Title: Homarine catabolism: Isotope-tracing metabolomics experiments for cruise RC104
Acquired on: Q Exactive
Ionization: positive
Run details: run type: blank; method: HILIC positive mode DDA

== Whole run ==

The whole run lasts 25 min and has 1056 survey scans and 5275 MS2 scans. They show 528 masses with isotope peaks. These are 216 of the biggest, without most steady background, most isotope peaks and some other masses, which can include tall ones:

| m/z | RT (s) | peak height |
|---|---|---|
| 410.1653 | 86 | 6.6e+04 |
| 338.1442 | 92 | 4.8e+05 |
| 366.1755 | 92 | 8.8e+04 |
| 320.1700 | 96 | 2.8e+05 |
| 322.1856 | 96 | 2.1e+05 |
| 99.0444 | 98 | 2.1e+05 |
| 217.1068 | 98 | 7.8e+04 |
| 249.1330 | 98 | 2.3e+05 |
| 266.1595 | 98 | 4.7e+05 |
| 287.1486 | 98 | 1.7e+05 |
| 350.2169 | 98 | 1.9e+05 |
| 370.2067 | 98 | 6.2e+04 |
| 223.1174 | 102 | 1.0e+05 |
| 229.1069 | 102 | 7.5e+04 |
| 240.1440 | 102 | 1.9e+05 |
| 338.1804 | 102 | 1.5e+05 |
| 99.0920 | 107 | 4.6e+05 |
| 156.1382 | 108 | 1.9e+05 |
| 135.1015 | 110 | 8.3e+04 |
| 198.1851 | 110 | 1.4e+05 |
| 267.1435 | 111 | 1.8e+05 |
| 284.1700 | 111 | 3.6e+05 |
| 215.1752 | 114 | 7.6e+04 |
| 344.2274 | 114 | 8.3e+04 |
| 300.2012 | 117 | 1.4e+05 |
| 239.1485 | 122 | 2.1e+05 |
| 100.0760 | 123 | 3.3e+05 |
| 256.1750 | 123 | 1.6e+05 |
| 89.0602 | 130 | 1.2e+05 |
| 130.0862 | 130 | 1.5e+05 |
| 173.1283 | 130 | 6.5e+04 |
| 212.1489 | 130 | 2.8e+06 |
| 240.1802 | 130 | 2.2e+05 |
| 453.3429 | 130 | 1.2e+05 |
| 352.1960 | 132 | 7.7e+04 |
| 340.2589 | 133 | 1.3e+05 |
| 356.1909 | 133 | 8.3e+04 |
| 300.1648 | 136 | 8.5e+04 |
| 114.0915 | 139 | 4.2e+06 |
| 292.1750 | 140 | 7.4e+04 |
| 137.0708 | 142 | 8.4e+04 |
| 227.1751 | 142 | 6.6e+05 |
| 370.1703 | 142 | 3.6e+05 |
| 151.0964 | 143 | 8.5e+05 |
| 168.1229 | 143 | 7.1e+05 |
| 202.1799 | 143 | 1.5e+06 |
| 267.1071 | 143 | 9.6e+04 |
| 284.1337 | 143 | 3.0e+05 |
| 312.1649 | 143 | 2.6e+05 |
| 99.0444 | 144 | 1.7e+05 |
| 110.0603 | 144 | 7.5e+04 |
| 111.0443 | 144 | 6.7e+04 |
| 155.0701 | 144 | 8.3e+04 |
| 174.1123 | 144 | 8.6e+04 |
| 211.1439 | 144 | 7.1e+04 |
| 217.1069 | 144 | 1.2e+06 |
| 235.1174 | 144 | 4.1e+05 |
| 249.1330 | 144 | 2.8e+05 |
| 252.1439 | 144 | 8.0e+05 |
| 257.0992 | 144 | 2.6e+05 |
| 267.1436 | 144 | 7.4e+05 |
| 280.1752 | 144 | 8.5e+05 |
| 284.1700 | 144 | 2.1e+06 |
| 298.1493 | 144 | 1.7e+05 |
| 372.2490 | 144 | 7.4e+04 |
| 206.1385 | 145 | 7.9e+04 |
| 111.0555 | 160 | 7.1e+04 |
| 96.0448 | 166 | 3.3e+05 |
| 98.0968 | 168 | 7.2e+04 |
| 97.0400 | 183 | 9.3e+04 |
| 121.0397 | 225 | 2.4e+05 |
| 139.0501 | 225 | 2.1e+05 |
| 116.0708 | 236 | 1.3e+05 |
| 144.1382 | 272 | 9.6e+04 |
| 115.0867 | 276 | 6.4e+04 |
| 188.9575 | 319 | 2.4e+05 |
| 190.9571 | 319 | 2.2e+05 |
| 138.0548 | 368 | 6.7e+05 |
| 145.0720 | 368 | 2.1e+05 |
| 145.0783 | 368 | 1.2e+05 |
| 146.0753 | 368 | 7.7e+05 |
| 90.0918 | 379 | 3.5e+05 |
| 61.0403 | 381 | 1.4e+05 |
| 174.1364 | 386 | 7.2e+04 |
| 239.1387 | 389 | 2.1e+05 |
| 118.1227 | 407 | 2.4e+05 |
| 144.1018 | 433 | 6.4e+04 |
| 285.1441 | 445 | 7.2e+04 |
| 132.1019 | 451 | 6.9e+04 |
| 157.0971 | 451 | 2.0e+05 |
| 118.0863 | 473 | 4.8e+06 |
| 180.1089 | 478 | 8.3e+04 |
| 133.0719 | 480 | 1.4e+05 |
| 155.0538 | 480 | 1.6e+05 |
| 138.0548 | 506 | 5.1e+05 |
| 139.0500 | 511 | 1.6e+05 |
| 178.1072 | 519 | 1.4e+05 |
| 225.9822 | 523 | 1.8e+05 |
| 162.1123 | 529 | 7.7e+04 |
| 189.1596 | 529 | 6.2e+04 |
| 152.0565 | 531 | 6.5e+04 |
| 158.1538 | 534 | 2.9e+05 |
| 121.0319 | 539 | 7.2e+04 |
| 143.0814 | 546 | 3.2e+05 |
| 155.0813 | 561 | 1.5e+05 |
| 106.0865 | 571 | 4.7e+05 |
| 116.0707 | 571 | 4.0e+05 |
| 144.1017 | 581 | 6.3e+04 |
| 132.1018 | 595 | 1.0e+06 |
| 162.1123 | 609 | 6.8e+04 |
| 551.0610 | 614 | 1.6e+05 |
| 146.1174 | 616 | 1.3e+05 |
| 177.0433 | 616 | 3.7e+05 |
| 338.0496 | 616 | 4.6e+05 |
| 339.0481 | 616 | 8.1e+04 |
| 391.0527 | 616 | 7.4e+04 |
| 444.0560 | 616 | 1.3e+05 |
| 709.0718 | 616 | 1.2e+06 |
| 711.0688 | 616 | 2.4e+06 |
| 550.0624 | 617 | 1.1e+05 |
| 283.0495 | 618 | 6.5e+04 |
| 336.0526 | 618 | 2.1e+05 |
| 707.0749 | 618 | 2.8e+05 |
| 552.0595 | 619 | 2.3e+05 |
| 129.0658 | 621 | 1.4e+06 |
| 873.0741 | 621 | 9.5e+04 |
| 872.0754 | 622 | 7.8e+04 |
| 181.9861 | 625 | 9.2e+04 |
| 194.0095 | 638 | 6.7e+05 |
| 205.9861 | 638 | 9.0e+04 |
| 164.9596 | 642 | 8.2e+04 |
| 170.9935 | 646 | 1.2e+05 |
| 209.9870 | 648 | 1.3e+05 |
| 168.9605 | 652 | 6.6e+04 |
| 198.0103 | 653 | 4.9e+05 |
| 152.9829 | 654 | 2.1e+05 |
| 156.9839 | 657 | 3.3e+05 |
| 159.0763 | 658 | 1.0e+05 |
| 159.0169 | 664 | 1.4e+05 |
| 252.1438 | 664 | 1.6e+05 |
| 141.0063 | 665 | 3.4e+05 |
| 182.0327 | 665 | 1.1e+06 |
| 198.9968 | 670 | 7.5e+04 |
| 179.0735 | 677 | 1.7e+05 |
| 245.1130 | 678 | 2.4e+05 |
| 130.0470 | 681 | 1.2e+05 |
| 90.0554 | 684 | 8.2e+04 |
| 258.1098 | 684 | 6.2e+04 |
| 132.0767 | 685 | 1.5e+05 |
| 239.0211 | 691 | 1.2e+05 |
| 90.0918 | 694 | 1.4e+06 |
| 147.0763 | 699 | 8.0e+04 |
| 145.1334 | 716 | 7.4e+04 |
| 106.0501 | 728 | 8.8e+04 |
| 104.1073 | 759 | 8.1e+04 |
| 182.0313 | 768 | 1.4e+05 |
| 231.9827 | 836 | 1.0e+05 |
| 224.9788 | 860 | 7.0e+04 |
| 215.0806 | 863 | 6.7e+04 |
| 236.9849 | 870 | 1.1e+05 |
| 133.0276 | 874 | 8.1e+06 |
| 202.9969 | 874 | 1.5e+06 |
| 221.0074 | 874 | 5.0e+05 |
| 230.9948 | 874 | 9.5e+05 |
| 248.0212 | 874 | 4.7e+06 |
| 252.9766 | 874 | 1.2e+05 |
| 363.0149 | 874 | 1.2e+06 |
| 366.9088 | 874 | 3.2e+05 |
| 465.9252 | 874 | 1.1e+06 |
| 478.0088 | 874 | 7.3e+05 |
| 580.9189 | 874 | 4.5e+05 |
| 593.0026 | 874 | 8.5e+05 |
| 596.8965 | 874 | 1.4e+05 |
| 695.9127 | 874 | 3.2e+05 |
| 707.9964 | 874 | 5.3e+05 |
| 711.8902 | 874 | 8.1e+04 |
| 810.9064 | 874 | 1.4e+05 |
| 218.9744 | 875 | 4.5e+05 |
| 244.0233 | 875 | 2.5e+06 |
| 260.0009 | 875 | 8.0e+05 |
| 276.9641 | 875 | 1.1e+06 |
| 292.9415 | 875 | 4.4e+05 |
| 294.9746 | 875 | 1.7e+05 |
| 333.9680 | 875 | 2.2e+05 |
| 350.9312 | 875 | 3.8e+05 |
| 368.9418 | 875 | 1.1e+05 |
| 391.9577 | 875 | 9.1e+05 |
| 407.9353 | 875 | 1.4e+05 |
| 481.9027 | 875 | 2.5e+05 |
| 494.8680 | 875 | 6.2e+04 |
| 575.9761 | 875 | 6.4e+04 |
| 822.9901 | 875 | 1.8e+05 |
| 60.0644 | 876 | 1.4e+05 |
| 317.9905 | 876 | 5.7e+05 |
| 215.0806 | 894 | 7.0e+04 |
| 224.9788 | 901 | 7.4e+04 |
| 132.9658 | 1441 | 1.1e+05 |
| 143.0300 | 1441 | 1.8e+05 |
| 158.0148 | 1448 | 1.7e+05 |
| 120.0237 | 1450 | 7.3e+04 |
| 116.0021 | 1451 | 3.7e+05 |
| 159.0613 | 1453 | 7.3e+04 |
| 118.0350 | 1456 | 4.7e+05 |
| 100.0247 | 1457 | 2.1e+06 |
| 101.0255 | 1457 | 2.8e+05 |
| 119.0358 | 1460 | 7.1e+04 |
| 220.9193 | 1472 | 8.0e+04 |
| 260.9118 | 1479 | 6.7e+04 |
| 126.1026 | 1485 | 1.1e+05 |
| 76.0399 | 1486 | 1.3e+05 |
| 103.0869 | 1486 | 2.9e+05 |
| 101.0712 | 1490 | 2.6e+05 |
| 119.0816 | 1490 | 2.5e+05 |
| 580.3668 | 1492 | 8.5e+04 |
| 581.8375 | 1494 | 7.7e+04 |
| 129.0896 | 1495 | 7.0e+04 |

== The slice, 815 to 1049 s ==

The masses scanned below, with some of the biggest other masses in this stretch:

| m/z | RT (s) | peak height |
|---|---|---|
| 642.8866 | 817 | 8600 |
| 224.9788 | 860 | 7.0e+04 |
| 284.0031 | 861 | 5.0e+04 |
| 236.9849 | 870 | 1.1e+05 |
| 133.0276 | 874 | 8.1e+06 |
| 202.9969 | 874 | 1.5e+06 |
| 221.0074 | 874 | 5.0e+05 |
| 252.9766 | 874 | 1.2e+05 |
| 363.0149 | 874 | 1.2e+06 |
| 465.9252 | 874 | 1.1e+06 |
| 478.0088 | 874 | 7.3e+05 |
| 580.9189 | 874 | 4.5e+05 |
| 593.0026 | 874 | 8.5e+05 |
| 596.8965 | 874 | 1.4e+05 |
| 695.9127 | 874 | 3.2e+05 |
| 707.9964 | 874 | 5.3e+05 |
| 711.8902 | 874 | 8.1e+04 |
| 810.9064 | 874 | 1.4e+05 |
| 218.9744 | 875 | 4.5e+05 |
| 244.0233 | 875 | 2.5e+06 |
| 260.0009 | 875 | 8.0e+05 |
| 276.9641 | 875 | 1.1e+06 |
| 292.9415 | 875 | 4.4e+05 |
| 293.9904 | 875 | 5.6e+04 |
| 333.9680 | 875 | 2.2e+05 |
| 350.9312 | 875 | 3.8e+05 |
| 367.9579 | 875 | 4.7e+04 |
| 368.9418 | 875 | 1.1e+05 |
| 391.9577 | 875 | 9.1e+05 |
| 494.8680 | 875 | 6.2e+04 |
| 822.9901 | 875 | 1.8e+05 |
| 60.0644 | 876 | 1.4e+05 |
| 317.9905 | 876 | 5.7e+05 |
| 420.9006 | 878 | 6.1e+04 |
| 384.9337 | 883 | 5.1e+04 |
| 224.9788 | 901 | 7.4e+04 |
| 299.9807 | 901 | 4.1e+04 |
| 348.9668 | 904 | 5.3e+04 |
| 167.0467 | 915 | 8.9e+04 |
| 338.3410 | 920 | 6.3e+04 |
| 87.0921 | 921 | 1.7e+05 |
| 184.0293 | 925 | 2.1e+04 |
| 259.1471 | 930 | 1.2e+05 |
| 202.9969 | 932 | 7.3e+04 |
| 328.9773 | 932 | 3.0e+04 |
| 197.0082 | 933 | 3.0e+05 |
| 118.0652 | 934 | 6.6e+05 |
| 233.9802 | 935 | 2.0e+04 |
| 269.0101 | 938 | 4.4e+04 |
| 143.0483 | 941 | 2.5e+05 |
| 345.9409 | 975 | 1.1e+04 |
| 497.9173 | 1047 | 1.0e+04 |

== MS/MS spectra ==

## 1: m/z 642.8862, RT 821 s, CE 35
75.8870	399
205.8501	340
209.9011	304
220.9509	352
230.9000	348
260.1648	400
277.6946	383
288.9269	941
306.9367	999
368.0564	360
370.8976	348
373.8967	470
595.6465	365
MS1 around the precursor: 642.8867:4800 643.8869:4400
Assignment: Likely inorganic or metal-containing ion. Estimated probability 0.65.

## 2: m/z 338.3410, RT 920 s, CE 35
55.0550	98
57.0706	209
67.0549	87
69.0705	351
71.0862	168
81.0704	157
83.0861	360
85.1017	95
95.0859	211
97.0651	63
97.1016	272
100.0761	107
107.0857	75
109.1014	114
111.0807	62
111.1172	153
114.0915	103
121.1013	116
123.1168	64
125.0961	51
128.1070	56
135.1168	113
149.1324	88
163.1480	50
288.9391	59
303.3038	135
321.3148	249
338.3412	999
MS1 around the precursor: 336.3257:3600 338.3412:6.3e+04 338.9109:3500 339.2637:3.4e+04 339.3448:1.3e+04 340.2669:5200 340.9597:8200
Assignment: Ion C22H44NO+, likely [M+H]+ of C22H43NO; structure open. Estimated probability 0.93. Likely class: Fatty Acyls.
Assigned peaks:
  55.0550 = C4H7+
  57.0706 = C4H9+
  67.0549 = C5H7+
  69.0705 = C5H9+
  71.0862 = C5H11+
  81.0704 = C6H9+
  83.0861 = C6H11+
  85.1017 = C6H13+
  95.0859 = C7H11+
  97.0651 = C6H9O+
  97.1016 = C7H13+
  100.0761 = C5H10NO+
  107.0857 = C8H11+
  109.1014 = C8H13+
  111.0807 = C7H11O+
  111.1172 = C8H15+
  114.0915 = C6H12NO+
  121.1013 = C9H13+
  123.1168 = C9H15+
  125.0961 = C8H13O+
  128.1070 = C7H14NO+
  135.1168 = C10H15+
  149.1324 = C11H17+
  163.1480 = C12H19+
  338.3412 = C22H44NO+ precursor

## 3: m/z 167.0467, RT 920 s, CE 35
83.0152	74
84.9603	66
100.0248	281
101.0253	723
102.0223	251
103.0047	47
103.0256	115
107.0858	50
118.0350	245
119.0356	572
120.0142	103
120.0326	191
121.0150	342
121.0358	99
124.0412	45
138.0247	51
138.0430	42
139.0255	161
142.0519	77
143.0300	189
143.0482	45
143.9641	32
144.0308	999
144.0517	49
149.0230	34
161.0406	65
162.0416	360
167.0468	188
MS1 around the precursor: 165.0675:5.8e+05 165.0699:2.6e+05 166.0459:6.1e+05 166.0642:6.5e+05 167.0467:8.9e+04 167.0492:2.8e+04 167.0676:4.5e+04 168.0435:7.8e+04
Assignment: No formula scored well. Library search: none. The spectrum may be mixed.

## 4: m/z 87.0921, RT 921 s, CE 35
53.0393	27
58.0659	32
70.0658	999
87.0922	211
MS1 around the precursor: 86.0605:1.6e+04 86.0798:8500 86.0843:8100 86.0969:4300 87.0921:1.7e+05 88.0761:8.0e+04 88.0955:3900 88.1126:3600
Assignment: Ion C4H11N2+, likely [M+H]+ of C4H10N2; structure open. Estimated probability 0.85.
Assigned peaks:
  70.0658 = C4H8N+ (loss of NH3)
  87.0922 = C4H11N2+ precursor
Ranked candidates for C4H10N2 [M+H]+:
  2-methylprop-1-ene-1,1-diamine, CC(C)=C(N)N: 0.11
  1-imino-2-methylpropan-2-amine, CC(C)(N)C=N: 0.04
  but-3-ene-1,1-diamine, C=CCC(N)N: 0.04
  2-(methylideneamino)propan-2-amine, C=NC(C)(C)N: 0.04
  pyrrolidin-3-amine, NC1CCNC1: 0.03
  other: 0.74

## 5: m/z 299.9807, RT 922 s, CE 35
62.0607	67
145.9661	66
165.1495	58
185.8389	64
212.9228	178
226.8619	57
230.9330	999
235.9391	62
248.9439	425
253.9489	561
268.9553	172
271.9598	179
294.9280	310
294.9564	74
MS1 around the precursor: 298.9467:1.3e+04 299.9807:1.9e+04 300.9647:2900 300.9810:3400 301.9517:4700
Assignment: Likely inorganic or metal-containing ion. Estimated probability 0.80.

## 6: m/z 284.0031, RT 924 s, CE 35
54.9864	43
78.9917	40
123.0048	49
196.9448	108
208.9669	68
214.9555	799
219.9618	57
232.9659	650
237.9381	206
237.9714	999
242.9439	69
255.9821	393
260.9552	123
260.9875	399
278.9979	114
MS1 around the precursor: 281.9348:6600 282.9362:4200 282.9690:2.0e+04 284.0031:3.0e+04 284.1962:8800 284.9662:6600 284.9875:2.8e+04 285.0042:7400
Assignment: Likely inorganic or metal-containing ion. Estimated probability 0.80.

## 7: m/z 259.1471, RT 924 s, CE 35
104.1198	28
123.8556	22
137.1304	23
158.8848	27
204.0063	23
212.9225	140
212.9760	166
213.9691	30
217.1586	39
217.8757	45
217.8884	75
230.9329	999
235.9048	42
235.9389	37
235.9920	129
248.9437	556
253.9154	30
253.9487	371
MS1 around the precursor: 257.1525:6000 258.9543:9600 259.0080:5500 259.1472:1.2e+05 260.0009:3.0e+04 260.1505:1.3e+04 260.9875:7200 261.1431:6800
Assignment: Likely inorganic or metal-containing ion. Estimated probability 0.80.

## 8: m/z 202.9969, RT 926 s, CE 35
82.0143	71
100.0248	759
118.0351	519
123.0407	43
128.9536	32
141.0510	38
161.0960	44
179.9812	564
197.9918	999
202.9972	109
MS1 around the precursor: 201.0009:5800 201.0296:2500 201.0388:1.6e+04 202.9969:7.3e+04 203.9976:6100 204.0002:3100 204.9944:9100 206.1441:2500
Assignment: Probably not a sample metabolite as such: magnesium adduct ion, MgC4H7N2O4S+. Estimated probability 0.50.

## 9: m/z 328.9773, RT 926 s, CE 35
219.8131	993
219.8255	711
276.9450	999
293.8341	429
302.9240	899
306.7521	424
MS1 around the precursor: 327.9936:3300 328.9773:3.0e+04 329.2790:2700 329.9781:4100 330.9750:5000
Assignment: Likely inorganic or metal-containing ion. Estimated probability 0.80.

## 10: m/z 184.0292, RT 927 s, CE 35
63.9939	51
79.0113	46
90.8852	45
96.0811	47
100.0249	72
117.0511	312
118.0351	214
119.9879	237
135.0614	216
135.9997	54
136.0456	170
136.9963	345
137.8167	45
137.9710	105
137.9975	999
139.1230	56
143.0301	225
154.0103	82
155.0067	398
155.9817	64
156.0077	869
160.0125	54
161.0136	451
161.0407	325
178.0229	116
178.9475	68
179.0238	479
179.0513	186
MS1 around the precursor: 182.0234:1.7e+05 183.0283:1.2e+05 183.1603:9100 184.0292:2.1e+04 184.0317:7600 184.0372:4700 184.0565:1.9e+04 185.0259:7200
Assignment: Probably not a sample metabolite as such: iron adduct ion, FeC6H12N2O+. Estimated probability 0.80. The spectrum may be mixed.

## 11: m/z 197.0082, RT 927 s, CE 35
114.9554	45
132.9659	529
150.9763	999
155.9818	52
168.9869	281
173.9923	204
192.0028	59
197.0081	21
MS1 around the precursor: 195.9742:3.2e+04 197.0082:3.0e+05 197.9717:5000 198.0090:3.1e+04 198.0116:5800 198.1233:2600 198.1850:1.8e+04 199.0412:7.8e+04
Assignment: Likely inorganic or metal-containing ion. Estimated probability 0.80.

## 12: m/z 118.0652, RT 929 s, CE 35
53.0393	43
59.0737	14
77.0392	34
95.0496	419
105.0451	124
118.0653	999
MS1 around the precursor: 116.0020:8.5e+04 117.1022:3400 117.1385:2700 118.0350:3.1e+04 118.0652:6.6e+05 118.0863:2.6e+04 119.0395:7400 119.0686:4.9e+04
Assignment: Best ion formula, uncertain: C8H8N+.

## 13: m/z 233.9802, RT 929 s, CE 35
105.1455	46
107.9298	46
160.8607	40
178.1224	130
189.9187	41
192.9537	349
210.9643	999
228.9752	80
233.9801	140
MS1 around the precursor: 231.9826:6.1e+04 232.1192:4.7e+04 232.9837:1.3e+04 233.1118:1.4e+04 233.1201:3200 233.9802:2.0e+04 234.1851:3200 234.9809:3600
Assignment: Likely inorganic or metal-containing ion. Estimated probability 0.80.

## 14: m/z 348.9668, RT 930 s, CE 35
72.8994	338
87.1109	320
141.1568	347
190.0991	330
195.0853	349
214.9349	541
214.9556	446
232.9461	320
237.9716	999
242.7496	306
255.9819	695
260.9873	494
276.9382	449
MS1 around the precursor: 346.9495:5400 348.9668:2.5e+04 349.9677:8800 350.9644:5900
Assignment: Likely inorganic or metal-containing ion. Estimated probability 0.65.

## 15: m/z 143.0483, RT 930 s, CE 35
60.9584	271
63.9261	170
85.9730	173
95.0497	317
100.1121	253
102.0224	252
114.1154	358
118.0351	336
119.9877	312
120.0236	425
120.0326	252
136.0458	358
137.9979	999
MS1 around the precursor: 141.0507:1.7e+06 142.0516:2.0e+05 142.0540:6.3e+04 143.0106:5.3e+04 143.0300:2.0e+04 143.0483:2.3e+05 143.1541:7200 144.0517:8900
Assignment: Small ions: 95.0497 C6H7O+. No formula scored well. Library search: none.

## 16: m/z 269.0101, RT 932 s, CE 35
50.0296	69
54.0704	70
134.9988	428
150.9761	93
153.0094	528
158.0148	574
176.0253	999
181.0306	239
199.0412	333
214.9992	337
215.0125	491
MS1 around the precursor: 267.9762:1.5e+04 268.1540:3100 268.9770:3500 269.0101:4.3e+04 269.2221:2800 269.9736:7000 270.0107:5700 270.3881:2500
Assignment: Likely metal adduct ion. Estimated probability 0.51.

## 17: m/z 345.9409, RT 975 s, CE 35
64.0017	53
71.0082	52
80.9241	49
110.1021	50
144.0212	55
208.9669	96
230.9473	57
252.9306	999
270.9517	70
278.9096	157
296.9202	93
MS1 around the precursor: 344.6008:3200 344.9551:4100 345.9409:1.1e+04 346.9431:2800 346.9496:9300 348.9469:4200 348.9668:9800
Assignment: Likely inorganic or metal-containing ion. Estimated probability 0.80.

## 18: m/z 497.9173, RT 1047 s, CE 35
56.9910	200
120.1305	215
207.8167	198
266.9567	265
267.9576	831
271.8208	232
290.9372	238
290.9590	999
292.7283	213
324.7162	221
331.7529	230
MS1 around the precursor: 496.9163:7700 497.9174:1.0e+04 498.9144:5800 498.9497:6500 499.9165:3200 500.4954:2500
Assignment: Likely inorganic or metal-containing ion. Estimated probability 0.65.

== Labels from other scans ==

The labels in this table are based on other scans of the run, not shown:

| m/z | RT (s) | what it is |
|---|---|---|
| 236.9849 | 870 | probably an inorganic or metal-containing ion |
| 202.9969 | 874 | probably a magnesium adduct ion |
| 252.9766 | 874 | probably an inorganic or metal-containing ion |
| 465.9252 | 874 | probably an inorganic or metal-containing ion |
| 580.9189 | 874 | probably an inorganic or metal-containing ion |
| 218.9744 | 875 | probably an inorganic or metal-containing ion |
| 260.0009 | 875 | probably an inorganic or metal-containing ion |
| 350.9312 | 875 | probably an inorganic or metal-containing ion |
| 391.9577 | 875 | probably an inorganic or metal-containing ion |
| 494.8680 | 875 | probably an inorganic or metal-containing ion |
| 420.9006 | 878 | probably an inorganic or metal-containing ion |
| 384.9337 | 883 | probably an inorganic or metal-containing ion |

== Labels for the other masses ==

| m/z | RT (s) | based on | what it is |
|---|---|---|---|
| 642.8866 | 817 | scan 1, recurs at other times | probably an inorganic or metal-containing ion (perhaps background, or a peak's tail) |
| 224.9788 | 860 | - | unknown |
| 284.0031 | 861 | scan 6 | probably an inorganic or metal-containing ion |
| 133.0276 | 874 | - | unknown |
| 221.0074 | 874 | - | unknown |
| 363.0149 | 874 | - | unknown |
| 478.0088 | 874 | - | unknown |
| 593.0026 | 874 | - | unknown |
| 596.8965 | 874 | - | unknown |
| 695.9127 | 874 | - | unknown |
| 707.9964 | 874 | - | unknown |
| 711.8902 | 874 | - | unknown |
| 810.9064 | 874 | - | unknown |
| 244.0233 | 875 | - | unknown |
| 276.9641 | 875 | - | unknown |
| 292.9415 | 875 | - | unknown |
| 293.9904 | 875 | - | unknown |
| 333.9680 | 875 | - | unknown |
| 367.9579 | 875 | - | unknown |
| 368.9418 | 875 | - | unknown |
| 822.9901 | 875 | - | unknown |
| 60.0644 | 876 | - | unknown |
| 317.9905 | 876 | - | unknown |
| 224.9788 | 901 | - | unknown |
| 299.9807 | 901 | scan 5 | probably an inorganic or metal-containing ion |
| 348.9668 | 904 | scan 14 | probably an inorganic or metal-containing ion |
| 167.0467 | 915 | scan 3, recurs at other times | unknown (perhaps background, or a peak's tail) |
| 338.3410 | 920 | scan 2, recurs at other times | probably C22H43NO [M+H]+ (perhaps background, or a peak's tail) |
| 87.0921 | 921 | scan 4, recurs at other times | probably C4H10N2 [M+H]+ (perhaps background, or a peak's tail) |
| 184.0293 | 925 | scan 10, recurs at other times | probably an iron adduct ion (perhaps background, or a peak's tail) |
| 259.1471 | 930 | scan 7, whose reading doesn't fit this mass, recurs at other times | unknown (perhaps background, or a peak's tail) |
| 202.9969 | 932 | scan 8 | probably a magnesium adduct ion |
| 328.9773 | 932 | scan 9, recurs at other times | probably an inorganic or metal-containing ion (perhaps background, or a peak's tail) |
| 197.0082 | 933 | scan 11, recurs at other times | probably an inorganic or metal-containing ion (perhaps background, or a peak's tail) |
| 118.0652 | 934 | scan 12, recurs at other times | tentatively C8H8N+ (perhaps background, or a peak's tail) |
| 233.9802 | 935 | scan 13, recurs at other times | probably an inorganic or metal-containing ion (perhaps background, or a peak's tail) |
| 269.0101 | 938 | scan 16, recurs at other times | probably a metal adduct ion (perhaps background, or a peak's tail) |
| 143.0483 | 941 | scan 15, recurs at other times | unknown (perhaps background, or a peak's tail) |
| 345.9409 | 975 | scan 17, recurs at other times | probably an inorganic or metal-containing ion (perhaps background, or a peak's tail) |
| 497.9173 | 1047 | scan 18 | probably an inorganic or metal-containing ion |